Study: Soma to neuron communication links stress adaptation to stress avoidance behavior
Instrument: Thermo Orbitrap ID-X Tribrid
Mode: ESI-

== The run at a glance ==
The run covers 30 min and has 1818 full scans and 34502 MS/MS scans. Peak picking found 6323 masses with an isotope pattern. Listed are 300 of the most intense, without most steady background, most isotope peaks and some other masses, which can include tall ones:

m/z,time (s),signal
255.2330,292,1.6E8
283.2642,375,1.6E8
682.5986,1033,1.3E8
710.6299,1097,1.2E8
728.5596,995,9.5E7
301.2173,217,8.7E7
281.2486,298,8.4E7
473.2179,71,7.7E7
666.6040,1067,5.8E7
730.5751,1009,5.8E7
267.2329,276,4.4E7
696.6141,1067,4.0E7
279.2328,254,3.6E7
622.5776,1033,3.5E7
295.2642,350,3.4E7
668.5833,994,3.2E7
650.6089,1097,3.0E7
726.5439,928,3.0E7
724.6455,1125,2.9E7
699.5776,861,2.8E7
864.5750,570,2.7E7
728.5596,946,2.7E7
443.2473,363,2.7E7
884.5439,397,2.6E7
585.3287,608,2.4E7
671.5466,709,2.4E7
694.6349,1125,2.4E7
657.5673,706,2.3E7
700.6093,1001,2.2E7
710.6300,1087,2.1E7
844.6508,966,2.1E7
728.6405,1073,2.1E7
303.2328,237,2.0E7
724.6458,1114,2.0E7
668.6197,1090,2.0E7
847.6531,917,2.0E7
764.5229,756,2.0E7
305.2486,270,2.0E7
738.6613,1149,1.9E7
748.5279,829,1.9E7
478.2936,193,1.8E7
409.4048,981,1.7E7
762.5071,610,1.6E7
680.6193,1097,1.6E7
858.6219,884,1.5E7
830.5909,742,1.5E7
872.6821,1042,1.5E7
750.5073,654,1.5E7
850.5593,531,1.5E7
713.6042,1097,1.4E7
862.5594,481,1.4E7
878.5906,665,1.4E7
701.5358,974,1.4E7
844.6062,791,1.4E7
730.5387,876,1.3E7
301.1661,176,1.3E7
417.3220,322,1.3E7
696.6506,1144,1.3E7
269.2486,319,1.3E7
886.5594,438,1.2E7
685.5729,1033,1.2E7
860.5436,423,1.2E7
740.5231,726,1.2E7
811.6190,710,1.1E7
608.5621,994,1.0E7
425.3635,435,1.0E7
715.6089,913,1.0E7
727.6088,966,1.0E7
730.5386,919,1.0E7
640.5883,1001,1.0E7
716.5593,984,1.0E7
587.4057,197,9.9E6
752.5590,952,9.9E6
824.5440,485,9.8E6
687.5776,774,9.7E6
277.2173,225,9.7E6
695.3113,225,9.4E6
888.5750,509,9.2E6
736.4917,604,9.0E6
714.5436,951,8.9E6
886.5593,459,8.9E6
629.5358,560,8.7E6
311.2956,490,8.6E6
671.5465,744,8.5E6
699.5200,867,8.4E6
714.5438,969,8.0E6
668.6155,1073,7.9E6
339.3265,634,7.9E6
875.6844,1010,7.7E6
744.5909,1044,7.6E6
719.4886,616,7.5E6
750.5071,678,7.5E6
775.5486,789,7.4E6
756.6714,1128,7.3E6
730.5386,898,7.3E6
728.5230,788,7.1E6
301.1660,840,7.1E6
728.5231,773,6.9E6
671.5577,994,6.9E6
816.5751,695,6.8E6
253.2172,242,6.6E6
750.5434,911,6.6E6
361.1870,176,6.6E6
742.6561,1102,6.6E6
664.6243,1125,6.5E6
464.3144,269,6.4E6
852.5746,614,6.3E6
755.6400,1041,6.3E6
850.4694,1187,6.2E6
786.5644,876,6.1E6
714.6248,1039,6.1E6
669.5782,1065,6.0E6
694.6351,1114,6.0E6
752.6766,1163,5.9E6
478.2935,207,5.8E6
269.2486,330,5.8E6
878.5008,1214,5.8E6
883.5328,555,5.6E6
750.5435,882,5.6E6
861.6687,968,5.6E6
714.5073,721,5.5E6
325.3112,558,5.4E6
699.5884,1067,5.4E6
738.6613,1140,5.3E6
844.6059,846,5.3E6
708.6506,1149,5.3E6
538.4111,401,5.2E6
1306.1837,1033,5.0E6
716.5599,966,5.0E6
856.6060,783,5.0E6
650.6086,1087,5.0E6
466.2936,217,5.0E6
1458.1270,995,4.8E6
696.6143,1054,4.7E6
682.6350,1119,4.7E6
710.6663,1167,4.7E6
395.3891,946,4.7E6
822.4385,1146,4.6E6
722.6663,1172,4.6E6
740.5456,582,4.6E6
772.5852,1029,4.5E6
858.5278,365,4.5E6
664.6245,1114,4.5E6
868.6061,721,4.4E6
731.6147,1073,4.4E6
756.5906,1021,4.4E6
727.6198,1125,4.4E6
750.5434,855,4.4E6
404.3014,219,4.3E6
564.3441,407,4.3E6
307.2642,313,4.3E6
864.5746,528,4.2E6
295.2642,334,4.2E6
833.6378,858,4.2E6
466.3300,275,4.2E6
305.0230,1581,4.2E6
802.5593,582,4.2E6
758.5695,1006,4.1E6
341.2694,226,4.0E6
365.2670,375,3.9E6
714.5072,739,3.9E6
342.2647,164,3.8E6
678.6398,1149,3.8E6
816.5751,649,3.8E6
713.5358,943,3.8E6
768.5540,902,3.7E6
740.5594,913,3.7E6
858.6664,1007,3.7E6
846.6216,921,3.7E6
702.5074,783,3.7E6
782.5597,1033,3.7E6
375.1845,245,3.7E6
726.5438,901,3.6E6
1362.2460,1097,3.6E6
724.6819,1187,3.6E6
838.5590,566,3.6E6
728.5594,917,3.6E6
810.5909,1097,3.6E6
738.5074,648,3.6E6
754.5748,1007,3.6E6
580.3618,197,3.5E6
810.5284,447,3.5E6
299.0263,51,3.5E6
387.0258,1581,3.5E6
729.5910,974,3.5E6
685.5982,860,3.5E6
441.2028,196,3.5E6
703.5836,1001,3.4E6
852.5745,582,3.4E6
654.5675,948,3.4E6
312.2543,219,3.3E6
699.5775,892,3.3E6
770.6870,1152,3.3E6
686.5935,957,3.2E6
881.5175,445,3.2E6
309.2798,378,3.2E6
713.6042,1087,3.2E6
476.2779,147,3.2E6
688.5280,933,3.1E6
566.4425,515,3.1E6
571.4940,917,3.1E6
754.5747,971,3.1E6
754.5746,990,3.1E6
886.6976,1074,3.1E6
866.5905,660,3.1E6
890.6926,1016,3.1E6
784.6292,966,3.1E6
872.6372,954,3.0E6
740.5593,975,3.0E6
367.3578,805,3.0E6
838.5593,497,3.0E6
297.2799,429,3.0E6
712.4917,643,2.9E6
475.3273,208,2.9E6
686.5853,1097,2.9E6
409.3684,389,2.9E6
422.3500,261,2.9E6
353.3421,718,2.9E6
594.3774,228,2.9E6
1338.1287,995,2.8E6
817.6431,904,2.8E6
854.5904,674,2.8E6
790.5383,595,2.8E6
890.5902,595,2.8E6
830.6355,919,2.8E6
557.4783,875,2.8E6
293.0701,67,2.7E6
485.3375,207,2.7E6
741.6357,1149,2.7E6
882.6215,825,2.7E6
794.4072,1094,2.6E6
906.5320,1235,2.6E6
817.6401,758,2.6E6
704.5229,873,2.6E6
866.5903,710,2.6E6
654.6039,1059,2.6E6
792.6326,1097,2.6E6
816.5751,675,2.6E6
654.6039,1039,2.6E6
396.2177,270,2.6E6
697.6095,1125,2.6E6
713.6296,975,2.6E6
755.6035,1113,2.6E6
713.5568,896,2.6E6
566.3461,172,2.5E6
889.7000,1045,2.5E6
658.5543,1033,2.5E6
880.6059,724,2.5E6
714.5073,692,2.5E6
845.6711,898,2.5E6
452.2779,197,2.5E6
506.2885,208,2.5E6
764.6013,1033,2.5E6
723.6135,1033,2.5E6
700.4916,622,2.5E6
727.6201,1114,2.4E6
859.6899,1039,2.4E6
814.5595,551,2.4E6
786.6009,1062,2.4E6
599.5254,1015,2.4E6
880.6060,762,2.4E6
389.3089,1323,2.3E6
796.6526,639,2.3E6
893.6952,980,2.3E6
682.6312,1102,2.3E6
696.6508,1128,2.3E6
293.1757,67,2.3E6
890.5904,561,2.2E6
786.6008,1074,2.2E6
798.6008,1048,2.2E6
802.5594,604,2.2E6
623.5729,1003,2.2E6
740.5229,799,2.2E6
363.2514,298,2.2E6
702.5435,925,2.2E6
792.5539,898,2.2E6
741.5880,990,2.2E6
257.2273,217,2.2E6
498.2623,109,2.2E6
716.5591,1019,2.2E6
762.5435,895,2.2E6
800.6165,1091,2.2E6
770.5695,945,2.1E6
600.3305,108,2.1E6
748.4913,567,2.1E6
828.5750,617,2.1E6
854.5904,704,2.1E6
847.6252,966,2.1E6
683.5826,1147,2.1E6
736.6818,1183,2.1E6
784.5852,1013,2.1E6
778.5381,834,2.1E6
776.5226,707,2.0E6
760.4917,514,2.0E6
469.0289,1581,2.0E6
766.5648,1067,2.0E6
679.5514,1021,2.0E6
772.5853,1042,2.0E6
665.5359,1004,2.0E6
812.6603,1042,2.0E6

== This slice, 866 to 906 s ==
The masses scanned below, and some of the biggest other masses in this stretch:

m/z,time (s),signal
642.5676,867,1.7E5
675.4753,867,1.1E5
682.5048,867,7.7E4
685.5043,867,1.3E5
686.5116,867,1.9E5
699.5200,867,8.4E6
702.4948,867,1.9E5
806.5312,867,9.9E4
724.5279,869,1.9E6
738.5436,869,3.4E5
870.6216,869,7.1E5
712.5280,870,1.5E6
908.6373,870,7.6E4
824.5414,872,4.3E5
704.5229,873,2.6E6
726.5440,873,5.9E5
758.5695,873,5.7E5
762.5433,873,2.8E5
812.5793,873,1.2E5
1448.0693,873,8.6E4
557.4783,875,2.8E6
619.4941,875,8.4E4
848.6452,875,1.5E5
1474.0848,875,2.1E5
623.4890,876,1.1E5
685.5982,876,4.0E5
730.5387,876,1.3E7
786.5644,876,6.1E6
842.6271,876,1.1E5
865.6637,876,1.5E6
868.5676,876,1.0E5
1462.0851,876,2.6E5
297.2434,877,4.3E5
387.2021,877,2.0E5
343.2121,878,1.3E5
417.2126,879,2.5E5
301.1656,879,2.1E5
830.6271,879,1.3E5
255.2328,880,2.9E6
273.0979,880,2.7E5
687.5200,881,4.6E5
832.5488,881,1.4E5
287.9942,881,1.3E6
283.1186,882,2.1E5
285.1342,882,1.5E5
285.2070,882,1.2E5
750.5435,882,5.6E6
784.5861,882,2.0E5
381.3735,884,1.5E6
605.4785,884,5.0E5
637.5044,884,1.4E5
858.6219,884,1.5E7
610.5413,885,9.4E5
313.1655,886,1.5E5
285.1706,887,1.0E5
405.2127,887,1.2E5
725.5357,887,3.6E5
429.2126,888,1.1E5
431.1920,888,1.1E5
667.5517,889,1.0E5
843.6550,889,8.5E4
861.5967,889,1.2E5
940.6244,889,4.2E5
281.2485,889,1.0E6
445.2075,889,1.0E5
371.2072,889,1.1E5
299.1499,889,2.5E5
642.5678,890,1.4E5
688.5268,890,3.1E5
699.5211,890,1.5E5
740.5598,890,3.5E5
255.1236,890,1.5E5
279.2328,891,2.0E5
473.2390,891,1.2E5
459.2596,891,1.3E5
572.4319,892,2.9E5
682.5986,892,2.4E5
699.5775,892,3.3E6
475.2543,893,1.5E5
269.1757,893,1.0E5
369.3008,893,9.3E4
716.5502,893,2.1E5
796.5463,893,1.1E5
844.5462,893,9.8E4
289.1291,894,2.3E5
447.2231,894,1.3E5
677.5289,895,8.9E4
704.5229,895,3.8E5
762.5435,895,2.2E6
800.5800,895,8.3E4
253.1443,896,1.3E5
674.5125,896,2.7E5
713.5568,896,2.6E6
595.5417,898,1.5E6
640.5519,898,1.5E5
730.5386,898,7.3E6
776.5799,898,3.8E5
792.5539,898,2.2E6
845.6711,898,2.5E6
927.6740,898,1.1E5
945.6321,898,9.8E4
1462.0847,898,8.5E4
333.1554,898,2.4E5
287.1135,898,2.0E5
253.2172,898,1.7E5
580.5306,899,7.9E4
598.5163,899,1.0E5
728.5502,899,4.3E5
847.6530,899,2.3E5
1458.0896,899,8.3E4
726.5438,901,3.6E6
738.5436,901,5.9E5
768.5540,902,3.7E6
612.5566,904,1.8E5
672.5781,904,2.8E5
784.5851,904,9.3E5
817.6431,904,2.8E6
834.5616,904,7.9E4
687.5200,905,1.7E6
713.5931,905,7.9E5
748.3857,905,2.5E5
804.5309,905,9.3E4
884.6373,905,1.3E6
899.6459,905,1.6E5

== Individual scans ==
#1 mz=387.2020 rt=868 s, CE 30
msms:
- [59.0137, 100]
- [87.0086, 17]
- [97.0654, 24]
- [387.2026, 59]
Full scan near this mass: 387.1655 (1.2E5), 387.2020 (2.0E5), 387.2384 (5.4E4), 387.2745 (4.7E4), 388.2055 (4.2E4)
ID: Ion formula C19H31O8-; adduct and structure open.
Peaks:
387.2026 precursor
97.0654 C6H9O-
87.0086 C3H3O3-
59.0137 C2H3O2-

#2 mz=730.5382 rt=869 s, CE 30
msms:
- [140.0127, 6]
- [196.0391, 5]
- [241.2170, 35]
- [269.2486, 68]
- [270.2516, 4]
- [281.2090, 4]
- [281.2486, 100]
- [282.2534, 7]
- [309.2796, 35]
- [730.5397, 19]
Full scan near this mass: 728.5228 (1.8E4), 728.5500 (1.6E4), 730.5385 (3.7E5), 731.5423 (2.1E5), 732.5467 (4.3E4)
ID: PE 35:1, C40H78NO8P, [M-H]-; phosphatidylethanolamine by its class-specific fragments.
Peaks:
730.5397 precursor
309.2796 C20H37O2-
281.2486 C18H33O2-
269.2486 C17H33O2-
241.2170 C15H29O2-
140.0127 C2H7NO4P-

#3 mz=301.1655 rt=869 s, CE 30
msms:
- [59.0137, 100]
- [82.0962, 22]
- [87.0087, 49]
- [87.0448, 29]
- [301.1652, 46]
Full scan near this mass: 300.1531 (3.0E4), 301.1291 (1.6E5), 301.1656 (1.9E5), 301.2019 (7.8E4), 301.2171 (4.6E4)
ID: Ion formula C15H25O6-; adduct and structure open.
Peaks:
301.1652 precursor
87.0448 C4H7O2-
87.0087 C3H3O3-
59.0137 C2H3O2-

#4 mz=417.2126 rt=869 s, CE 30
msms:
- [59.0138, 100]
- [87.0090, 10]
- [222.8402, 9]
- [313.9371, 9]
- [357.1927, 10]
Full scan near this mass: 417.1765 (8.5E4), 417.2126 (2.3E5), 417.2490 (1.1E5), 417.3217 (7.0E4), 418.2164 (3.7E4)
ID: Ion formula C20H33O9-; adduct and structure open.
Peaks:
357.1927 C18H29O7- loss of C2H4O2
87.0090 C3H3O3-
59.0138 C2H3O2-

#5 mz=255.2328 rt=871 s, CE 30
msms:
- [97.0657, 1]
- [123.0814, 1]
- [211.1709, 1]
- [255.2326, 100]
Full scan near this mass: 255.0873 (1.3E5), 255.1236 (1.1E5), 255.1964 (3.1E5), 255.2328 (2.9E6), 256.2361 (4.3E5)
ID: Ion formula C16H31O2-; adduct and structure open. May be an in-source fragment.
Peaks:
255.2326 precursor
211.1709 C13H23O2- loss of C3H8
123.0814 C8H11O-
97.0657 C6H9O-

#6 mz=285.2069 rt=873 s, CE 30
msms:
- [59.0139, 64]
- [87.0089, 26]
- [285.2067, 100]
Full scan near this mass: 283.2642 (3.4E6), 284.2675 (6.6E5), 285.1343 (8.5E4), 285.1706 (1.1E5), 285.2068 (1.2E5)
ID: Ion formula C16H29O4-; adduct and structure open.
Peaks:
285.2067 precursor
87.0089 C3H3O3-
59.0139 C2H3O2-

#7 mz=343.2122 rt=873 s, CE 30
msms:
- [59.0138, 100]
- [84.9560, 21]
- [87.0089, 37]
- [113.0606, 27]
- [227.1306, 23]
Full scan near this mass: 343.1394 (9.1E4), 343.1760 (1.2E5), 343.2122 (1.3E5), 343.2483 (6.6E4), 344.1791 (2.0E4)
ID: Ion formula C18H31O6-; adduct and structure open.
Peaks:
113.0606 C6H9O2-
87.0089 C3H3O3-
59.0138 C2H3O2-

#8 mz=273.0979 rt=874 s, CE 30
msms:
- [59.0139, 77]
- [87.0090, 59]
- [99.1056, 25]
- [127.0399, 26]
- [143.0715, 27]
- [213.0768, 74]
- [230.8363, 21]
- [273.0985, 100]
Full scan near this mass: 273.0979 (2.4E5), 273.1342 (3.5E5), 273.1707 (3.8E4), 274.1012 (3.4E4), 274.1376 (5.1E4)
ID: Ion formula C12H17O7-; adduct and structure open.
Peaks:
273.0985 precursor
213.0768 C10H13O5- loss of C2H4O2
143.0715 C7H11O3-
127.0399 C6H7O3-
87.0090 C3H3O3-
59.0139 C2H3O2-

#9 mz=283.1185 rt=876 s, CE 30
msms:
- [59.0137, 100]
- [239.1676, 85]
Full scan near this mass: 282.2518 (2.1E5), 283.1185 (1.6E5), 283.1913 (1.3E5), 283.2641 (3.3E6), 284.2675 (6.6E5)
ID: Ion C14H19O6-, likely [M-H]- of C14H20O6; structure open. This scan alone may not settle the call. The spectrum may be mixed.
Peaks:
59.0137 C2H3O2-

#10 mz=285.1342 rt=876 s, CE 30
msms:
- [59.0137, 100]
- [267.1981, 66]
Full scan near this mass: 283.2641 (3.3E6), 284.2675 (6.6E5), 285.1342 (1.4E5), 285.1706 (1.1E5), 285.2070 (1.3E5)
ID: Ion formula C14H21O6-; adduct and structure open. This scan alone may not settle the call. The spectrum may be mixed.
Peaks:
59.0137 C2H3O2-

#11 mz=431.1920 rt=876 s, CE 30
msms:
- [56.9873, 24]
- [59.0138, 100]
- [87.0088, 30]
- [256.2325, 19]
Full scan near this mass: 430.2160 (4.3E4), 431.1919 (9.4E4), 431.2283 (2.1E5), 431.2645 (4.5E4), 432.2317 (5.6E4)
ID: Best ion formula, uncertain: C20H31O10-. The spectrum may be mixed.
Peaks:
87.0088 C3H3O3-
59.0138 C2H3O2-

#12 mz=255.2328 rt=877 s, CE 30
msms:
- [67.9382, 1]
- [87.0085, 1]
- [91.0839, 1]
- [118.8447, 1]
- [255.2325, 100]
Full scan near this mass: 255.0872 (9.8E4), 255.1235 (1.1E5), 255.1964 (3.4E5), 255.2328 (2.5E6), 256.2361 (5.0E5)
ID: Best ion formula, uncertain: C16H31O2-. This scan alone may not settle the call.

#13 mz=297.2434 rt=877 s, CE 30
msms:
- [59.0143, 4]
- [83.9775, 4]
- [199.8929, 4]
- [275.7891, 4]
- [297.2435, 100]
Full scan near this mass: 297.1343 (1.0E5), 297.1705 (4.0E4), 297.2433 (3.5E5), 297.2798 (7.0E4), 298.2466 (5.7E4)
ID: Ion formula C18H33O3-; adduct and structure open.

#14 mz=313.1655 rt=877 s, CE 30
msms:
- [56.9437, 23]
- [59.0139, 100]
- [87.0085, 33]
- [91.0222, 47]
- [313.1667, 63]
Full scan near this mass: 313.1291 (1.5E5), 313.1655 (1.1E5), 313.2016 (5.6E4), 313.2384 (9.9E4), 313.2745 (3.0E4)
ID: Best ion formula, uncertain: C16H25O6-. The spectrum may be mixed.
Peaks:
313.1667 precursor
87.0085 C3H3O3-
59.0139 C2H3O2-

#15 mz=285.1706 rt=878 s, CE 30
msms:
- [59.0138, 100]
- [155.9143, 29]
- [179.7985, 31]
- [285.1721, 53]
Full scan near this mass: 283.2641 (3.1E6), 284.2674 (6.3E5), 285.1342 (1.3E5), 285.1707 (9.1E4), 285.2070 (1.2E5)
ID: Best ion formula, uncertain: C15H25O5-. The spectrum may be mixed.
Peaks:
285.1721 precursor
59.0138 C2H3O2-

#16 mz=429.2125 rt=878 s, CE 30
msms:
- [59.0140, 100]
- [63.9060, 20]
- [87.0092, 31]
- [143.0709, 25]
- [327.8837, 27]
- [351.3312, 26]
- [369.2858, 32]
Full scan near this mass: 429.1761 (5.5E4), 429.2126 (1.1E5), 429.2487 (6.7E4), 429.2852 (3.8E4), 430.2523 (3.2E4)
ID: Best ion formula, uncertain: C21H33O9-. This scan alone may not settle the call. The spectrum may be mixed.
Peaks:
143.0709 C7H11O3-
87.0092 C3H3O3-
59.0140 C2H3O2-

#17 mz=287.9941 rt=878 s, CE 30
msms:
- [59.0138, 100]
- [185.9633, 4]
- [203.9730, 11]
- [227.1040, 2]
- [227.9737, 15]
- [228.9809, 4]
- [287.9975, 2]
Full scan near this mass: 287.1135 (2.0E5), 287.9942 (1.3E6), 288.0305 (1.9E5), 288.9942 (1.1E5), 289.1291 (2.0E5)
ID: Neutral losses: C2H4O2 to 227.9737. Formula candidates: C8H8N3O5P2- 0.58; C6H11NO8PS- 0.29. If right, neutral C8H9N3O5P2, [M-H]-. If C8H8N3O5P2-: fragments: 227.9737 C6H4N3O3P2-, 203.9730 C4H4N3O3P2-, 59.0138 C2H3O2-.

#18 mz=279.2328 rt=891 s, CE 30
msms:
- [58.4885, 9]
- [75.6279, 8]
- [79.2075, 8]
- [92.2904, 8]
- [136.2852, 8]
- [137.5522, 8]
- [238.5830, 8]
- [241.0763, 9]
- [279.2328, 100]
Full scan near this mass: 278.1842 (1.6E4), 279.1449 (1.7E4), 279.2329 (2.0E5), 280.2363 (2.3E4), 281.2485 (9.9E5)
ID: Best ion formula, uncertain: C18H31O2-. This scan alone may not settle the call.

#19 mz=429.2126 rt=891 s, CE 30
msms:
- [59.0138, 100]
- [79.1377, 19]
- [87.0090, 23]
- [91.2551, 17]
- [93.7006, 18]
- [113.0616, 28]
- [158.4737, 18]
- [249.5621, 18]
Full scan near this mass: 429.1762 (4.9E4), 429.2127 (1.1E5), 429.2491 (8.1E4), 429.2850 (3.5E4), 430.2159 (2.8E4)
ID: Best ion formula, uncertain: C21H33O9-. The spectrum may be mixed.
Peaks:
113.0616 C6H9O2-
87.0090 C3H3O3-
59.0138 C2H3O2-

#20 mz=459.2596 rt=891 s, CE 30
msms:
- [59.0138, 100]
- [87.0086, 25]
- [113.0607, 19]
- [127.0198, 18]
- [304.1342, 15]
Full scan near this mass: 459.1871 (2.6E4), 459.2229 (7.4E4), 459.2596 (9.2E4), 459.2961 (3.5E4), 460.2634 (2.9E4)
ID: Best ion formula, uncertain: C23H39O9-. The spectrum may be mixed.
Peaks:
113.0607 C6H9O2-
87.0086 C3H3O3-
59.0138 C2H3O2-

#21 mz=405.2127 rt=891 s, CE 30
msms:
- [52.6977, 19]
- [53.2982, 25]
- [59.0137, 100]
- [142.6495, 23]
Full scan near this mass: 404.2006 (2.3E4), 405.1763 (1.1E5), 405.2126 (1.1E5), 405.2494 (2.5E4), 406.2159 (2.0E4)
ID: Ion formula C19H33O9-; adduct and structure open. This scan alone may not settle the call. The spectrum may be mixed.
Peaks:
59.0137 C2H3O2-

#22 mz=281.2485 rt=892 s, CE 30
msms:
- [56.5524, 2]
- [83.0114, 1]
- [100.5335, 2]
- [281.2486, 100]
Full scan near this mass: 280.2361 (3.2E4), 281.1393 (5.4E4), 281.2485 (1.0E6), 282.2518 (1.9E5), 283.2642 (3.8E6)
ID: Best ion formula, uncertain: C18H33O2-. This scan alone may not settle the call.

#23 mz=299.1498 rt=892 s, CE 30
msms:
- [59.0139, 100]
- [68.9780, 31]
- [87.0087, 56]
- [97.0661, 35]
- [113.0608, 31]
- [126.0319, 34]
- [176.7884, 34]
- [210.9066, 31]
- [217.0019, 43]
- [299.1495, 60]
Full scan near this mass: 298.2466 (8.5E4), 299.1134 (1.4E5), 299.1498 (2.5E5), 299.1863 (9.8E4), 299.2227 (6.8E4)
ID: Ion formula C15H23O6-; adduct and structure open. This scan alone may not settle the call. The spectrum may be mixed.
Peaks:
299.1495 precursor
126.0319 C6H6O3-•
113.0608 C6H9O2-
97.0661 C6H9O-
87.0087 C3H3O3-
59.0139 C2H3O2-

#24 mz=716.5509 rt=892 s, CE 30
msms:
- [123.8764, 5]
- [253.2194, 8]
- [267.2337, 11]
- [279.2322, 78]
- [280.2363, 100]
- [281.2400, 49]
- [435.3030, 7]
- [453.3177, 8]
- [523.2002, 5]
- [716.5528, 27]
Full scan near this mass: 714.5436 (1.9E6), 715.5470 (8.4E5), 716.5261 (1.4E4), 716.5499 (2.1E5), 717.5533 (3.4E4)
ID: Ion formula C40H77NO7P-; adduct and structure open. What was isolated is the M+2 isotope of that ion.

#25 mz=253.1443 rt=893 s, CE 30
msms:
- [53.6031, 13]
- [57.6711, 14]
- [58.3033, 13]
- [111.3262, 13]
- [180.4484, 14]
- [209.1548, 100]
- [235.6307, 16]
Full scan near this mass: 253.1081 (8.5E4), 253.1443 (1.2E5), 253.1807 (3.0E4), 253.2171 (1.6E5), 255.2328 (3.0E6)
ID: Ion C14H21O4-, likely [M-H]- of C14H22O4; structure open. This scan alone may not settle the call. The spectrum may be mixed.
Chance of each structure for C14H22O4 [M-H]-:
C=C1C(=O)OC(CCCCCCCC)C1C(=O)O, p=0.25
none of these, p=0.75
Peaks:
209.1548 C13H21O2- loss of CO2

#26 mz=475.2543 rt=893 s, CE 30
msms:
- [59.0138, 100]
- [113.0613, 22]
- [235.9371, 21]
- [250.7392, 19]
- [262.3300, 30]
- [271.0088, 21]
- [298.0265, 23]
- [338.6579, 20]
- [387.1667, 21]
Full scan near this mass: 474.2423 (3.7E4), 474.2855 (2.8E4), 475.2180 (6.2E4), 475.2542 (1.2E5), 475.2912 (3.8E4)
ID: Ion formula C23H39O10-; adduct and structure open. This scan alone may not settle the call.
Peaks:
387.1667 C18H27O9- loss of C5H12O
113.0613 C6H9O2-
59.0138 C2H3O2-

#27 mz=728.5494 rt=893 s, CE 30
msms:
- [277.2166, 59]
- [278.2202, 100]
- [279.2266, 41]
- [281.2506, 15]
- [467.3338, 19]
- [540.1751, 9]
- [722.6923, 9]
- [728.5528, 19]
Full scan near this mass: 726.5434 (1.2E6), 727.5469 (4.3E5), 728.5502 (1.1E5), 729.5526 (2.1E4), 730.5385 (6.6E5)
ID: Best ion formula, uncertain: C41H77NO7P-. What was isolated is the M+2 isotope of that ion.

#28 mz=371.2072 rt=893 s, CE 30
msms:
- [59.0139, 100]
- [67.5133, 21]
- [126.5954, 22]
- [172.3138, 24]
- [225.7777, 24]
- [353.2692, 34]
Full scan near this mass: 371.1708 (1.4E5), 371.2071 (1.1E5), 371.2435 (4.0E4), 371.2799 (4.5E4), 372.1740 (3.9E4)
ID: Ion formula C19H31O7-; adduct and structure open. Some main peaks are unassigned, so the spectrum may be mixed. The spectrum may be mixed.

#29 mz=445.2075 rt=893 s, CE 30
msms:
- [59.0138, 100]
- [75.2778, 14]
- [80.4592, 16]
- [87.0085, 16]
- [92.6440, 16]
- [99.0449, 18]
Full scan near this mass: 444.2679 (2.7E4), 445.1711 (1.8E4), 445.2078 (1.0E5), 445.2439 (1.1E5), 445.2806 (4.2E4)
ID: Best ion formula, uncertain: C21H33O10-. The spectrum may be mixed.
Peaks:
99.0449 C5H7O2-
87.0085 C3H3O3-
59.0138 C2H3O2-

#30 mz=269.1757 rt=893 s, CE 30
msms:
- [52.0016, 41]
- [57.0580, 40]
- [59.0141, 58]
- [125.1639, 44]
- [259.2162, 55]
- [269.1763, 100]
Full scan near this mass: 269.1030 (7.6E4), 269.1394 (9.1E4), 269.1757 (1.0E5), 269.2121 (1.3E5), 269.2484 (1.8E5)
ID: Best ion formula, uncertain: C15H25O4-. The spectrum may be mixed.

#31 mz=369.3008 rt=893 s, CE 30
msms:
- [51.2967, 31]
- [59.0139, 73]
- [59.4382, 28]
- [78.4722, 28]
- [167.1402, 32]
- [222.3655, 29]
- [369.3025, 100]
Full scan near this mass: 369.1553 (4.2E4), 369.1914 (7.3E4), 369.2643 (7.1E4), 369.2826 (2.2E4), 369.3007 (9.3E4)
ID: Ion formula C22H41O4-; adduct and structure open. This scan alone may not settle the call. The spectrum may be mixed.

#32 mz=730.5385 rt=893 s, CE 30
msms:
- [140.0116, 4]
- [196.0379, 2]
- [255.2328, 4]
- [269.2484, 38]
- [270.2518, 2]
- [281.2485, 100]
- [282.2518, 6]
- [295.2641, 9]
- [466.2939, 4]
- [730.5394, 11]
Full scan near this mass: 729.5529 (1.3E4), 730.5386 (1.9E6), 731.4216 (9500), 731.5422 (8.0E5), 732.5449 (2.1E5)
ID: Level 3: PE 17:0_18:1 | C40H78NO8P | [M-H]-.
Peaks:
730.5394 precursor
466.2939 C22H45NO7P-
295.2641 C19H35O2-
281.2485 C18H33O2-
269.2484 C17H33O2-
255.2328 C16H31O2-

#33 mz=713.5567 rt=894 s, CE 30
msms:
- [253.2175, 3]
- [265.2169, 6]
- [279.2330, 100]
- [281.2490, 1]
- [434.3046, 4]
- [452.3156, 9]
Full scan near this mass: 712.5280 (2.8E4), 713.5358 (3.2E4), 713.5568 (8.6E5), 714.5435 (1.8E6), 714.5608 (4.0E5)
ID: Formula candidates: C41H77O9- 0.87. If C41H77O9-: fragment formulas: 279.2330 C18H31O2-, 265.2169 C17H29O2-.

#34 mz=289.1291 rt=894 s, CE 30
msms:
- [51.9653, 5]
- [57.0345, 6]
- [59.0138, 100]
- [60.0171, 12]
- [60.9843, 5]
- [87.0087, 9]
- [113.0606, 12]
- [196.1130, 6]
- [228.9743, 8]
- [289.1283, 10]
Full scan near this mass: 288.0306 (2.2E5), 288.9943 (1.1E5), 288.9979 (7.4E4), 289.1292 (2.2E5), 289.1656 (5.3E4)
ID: Best ion formula, uncertain: C13H21O7-. The spectrum may be mixed.
Peaks:
289.1283 precursor
113.0606 C6H9O2-
87.0087 C3H3O3-
59.0138 C2H3O2-
57.0345 C3H5O-

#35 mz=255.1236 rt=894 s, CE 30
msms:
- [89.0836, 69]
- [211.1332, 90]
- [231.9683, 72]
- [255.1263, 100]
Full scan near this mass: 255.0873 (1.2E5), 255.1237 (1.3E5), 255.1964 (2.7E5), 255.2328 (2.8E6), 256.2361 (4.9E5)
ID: Best ion formula, uncertain: C13H19O5-. The spectrum may be mixed.

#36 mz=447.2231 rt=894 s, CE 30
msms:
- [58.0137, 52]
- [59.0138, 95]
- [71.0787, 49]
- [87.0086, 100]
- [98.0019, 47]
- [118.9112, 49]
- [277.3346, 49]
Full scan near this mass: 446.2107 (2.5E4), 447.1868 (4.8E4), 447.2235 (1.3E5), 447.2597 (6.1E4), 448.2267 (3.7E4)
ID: Best ion formula, uncertain: C21H35O10-. The spectrum may be mixed.
Peaks:
98.0019 C4H2O3-•
87.0086 C3H3O3-
59.0138 C2H3O2-

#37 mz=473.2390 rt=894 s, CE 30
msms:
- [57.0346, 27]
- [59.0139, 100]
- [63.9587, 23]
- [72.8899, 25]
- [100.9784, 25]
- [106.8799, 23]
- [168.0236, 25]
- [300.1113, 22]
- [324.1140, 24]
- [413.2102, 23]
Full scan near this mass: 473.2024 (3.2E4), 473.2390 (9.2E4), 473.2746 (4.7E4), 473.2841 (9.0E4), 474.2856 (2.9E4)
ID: Best ion formula, uncertain: C23H37O10-. This scan alone may not settle the call. The spectrum may be mixed.

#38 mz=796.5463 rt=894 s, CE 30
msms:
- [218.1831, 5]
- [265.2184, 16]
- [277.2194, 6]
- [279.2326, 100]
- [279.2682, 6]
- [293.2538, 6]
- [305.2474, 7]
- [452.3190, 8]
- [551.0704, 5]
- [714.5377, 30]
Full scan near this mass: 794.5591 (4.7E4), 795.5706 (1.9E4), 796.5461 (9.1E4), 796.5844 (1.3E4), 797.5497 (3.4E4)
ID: Best ion formula, uncertain: C44H79NO9P-. Another ion of the same compound would help confirm this.
Peaks:
279.2326 C18H31O2-

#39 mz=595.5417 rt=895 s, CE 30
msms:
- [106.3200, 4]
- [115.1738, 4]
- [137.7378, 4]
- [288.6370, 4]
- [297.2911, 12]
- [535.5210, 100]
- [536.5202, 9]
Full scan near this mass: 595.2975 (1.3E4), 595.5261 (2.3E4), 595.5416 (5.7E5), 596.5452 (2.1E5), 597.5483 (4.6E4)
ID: Ion C36H71N2O4-, likely [M+CH3COO]- of C34H68N2O2; structure open.
Chance of each structure for C34H68N2O2 [M+CH3COO]-:
N-[2-(hexadecanoylamino)ethyl]hexadecanamide, CCCCCCCCCCCCCCCC(=O)NCCNC(=O)CCCCCCCCCCCCCCC, p=0.18
N-[1-(hexadecanoylamino)ethyl]hexadecanamide, CCCCCCCCCCCCCCCC(=O)NC(C)NC(=O)CCCCCCCCCCCCCCC, p=0.05
none of these, p=0.77
Peaks:
535.5210 C34H67N2O2- loss of C2H4O2
297.2911 C18H37N2O-

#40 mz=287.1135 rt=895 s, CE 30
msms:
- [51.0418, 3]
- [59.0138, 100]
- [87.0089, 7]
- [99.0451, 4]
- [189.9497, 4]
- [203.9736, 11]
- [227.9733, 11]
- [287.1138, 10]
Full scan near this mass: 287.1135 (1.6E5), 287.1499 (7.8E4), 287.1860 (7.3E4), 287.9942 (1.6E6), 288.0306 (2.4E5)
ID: Best ion formula, uncertain: C13H19O7-. The spectrum may be mixed.
Peaks:
287.1138 precursor
99.0451 C5H7O2-
87.0089 C3H3O3-
59.0138 C2H3O2-

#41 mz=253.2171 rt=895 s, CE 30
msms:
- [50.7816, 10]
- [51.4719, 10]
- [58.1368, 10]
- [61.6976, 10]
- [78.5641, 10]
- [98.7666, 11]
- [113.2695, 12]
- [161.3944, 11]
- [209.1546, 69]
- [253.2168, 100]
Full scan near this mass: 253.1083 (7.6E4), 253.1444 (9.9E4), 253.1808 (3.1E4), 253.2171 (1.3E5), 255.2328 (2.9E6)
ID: Ion formula C16H29O2-; adduct and structure open. This scan alone may not settle the call. The spectrum may be mixed.

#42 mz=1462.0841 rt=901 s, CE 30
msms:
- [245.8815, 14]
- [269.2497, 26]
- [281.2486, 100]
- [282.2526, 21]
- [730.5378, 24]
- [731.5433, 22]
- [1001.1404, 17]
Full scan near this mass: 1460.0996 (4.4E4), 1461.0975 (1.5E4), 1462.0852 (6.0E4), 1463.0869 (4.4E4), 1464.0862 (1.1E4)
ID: Appears at about the same time as scan 32, and together they fit one molecule, C40H78NO8P, as [M-H]- there and [2M-H]- here. The ion is then C80H155N2O16P2-.

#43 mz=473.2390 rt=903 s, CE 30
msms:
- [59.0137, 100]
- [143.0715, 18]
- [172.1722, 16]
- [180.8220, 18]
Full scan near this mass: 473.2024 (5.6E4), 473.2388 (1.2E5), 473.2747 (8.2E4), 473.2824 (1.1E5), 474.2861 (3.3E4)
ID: Best ion formula, uncertain: C23H37O10-. This scan alone may not settle the call. The spectrum may be mixed.
Peaks:
143.0715 C7H11O3-
59.0137 C2H3O2-

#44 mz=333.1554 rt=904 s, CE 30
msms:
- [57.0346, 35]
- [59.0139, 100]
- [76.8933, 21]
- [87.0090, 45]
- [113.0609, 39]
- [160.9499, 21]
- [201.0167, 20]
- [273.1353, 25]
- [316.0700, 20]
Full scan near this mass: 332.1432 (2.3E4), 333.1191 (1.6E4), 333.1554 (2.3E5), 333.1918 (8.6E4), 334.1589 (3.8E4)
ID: Best ion formula, uncertain: C15H25O8-.
Peaks:
273.1353 C13H21O6- loss of C2H4O2
113.0609 C6H9O2-
87.0090 C3H3O3-
59.0139 C2H3O2-
57.0346 C3H5O-

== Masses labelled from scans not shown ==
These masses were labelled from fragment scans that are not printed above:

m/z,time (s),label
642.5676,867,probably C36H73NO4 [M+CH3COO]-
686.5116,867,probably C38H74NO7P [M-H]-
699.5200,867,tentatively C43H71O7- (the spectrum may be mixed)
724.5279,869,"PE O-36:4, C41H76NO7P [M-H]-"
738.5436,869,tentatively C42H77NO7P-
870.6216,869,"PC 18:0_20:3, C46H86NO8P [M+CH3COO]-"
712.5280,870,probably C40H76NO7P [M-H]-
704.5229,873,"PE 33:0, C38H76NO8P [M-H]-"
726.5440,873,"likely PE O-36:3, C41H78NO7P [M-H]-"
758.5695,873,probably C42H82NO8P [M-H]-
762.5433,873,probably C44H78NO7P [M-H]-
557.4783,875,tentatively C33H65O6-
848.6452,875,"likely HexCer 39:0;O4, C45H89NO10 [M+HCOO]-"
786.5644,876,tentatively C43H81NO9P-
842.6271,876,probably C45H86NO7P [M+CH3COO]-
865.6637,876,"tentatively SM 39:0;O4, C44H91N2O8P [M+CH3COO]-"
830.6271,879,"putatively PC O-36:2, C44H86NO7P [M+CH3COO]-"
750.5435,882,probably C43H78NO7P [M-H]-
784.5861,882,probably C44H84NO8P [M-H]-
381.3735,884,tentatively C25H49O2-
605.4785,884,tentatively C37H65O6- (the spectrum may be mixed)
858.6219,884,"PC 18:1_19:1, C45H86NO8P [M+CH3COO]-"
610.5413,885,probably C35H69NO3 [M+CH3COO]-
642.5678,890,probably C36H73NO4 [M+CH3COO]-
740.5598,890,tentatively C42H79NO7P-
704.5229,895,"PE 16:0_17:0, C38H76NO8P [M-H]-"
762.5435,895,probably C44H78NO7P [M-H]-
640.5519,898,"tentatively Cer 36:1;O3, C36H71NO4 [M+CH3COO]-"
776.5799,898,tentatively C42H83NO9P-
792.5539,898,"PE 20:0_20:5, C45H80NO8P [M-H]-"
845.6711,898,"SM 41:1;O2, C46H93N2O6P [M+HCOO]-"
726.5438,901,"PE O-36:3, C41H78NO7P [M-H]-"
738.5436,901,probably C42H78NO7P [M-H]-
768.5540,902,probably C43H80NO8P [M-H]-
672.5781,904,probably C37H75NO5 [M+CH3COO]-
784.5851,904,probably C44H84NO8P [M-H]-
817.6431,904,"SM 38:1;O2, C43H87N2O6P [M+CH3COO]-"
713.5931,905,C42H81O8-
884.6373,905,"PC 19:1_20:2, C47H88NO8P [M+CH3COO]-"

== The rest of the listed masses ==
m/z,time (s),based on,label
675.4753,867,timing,probably [M+Cl]- of the molecule that gives 699.5200 (tentatively C41H68O5)
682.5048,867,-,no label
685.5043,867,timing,probably [M+HCOO]- of the molecule that gives 699.5200 (tentatively C41H68O5)
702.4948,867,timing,probably [M+NO3]- of the molecule that gives 699.5200 (tentatively C41H68O5)
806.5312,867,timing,probably [M-H+CH3COONa]- of the molecule that gives 724.5279 (PE O-36:4)
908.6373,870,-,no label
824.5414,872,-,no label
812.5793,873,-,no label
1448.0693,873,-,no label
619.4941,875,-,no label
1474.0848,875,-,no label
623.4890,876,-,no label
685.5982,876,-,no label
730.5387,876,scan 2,"PE 35:1, C40H78NO8P [M-H]-"
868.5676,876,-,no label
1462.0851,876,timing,probably [2M-H]- of the molecule that gives 730.5387 (PE 35:1)
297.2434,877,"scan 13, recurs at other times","probably C18H33O3- (perhaps background, or a peak's tail)"
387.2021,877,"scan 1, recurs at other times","C19H31O8- (perhaps background, or a peak's tail)"
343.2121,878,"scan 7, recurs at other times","C18H31O6- (perhaps background, or a peak's tail)"
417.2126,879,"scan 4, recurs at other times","C20H33O9- (perhaps background, or a peak's tail)"
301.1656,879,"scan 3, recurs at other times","C15H25O6- (perhaps background, or a peak's tail)"
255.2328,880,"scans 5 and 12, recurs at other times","C16H31O2- (perhaps background, or a peak's tail)"
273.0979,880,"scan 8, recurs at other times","C12H17O7- (perhaps background, or a peak's tail)"
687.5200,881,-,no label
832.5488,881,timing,probably [M-H+CH3COONa]- of the molecule that gives 750.5435 (C43H78NO7P)
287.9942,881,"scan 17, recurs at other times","no label (perhaps background, or a peak's tail)"
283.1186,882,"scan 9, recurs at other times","probably C14H20O6 [M-H]- (the spectrum may be mixed) (perhaps background, or a peak's tail)"
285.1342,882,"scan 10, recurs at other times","probably C14H21O6- (the spectrum may be mixed) (perhaps background, or a peak's tail)"
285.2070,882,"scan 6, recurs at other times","C16H29O4- (perhaps background, or a peak's tail)"
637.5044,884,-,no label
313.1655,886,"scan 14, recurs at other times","tentatively C16H25O6- (the spectrum may be mixed) (perhaps background, or a peak's tail)"
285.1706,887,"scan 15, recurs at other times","tentatively C15H25O5- (the spectrum may be mixed) (perhaps background, or a peak's tail)"
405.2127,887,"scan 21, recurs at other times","probably C19H33O9- (the spectrum may be mixed) (perhaps background, or a peak's tail)"
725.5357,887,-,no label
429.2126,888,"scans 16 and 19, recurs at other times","tentatively C21H33O9- (the spectrum may be mixed) (perhaps background, or a peak's tail)"
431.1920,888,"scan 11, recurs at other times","tentatively C20H31O10- (the spectrum may be mixed) (perhaps background, or a peak's tail)"
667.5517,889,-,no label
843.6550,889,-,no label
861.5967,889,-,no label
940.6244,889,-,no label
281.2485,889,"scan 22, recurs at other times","tentatively C18H33O2- (perhaps background, or a peak's tail)"
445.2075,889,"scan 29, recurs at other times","tentatively C21H33O10- (the spectrum may be mixed) (perhaps background, or a peak's tail)"
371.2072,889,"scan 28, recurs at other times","probably C19H31O7- (the spectrum may be mixed) (perhaps background, or a peak's tail)"
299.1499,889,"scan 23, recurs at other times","probably C15H23O6- (the spectrum may be mixed) (perhaps background, or a peak's tail)"
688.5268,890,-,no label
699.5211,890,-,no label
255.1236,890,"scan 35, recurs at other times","tentatively C13H19O5- (the spectrum may be mixed) (perhaps background, or a peak's tail)"
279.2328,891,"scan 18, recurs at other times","tentatively C18H31O2- (perhaps background, or a peak's tail)"
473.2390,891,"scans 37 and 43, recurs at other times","tentatively C23H37O10- (the spectrum may be mixed) (perhaps background, or a peak's tail)"
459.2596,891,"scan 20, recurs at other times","tentatively C23H39O9- (the spectrum may be mixed) (perhaps background, or a peak's tail)"
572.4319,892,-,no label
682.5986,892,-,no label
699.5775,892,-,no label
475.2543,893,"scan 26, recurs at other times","probably C23H39O10- (perhaps background, or a peak's tail)"
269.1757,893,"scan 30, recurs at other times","tentatively C15H25O4- (the spectrum may be mixed) (perhaps background, or a peak's tail)"
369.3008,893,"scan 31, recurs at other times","probably C22H41O4- (the spectrum may be mixed) (perhaps background, or a peak's tail)"
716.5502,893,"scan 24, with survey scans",probably an isotope peak of 713.5568
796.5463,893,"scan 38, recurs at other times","tentatively C44H79NO9P- (perhaps background, or a peak's tail)"
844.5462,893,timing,probably [M-H+CH3COONa]- of the molecule that gives 762.5435 (C44H78NO7P)
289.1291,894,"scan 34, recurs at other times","tentatively C13H21O7- (the spectrum may be mixed) (perhaps background, or a peak's tail)"
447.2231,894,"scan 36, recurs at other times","tentatively C21H35O10- (the spectrum may be mixed) (perhaps background, or a peak's tail)"
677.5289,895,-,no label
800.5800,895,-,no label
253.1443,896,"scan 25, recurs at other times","probably C14H22O4 [M-H]- (the spectrum may be mixed) (perhaps background, or a peak's tail)"
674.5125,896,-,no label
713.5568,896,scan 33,no label
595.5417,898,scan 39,probably C34H68N2O2 [M+CH3COO]-
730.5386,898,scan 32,"PE 17:0_18:1, C40H78NO8P [M-H]-"
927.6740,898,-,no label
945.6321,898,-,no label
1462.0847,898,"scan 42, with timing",probably [2M-H]- of the molecule that gives 730.5386 (PE 17:0_18:1)
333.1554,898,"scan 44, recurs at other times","tentatively C15H25O8- (perhaps background, or a peak's tail)"
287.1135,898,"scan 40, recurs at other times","tentatively C13H19O7- (the spectrum may be mixed) (perhaps background, or a peak's tail)"
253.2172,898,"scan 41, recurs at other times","probably C16H29O2- (the spectrum may be mixed) (perhaps background, or a peak's tail)"
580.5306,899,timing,probably [M-H]- of the molecule that gives 640.5519 (tentatively Cer 36:1;O3)
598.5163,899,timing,probably [M+NO3]- of the molecule that gives 595.5417 (C34H68N2O2)
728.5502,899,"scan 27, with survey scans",probably an isotope peak of 726.5438
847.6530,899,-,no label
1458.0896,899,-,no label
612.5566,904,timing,probably [M-H]- of the molecule that gives 672.5781 (C37H75NO5)
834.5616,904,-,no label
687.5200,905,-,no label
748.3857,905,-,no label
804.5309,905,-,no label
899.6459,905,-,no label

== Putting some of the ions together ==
- At 867 s, 4 masses probably come from one molecule, C41H68O5: 699.5200 [M+CH3COO]-, 685.5043 [M+HCOO]-, 675.4753 [M+Cl]- and 702.4948 [M+NO3]-.
- At 869 s, 2 masses probably come from one molecule, PE O-36:4 (C41H76NO7P): 724.5279 [M-H]- and 806.5312 [M-H+CH3COONa]-.
- At 876 s, 2 masses probably come from one molecule, PE 35:1 (C40H78NO8P): 730.5387 [M-H]- and 1462.0851 [2M-H]-.
- At 882 s, 2 masses probably come from one molecule, C43H78NO7P: 750.5435 [M-H]- and 832.5488 [M-H+CH3COONa]-.
- At 895 s, 2 masses probably come from one molecule, C44H78NO7P: 762.5435 [M-H]- and 844.5462 [M-H+CH3COONa]-.
- At 898 s, 2 masses probably come from one molecule, PE 17:0_18:1 (C40H78NO8P): 730.5386 [M-H]- and 1462.0847 [2M-H]-.
- At 898 s, 2 masses probably come from one molecule, tentatively Cer 36:1;O3 (C36H71NO4): 640.5519 [M+CH3COO]- and 580.5306 [M-H]-.
- At 898 s, 2 masses probably come from one molecule, C34H68N2O2: 595.5417 [M+CH3COO]- and 598.5163 [M+NO3]-.
- At 904 s, 2 masses probably come from one molecule, C37H75NO5: 672.5781 [M+CH3COO]- and 612.5566 [M-H]-.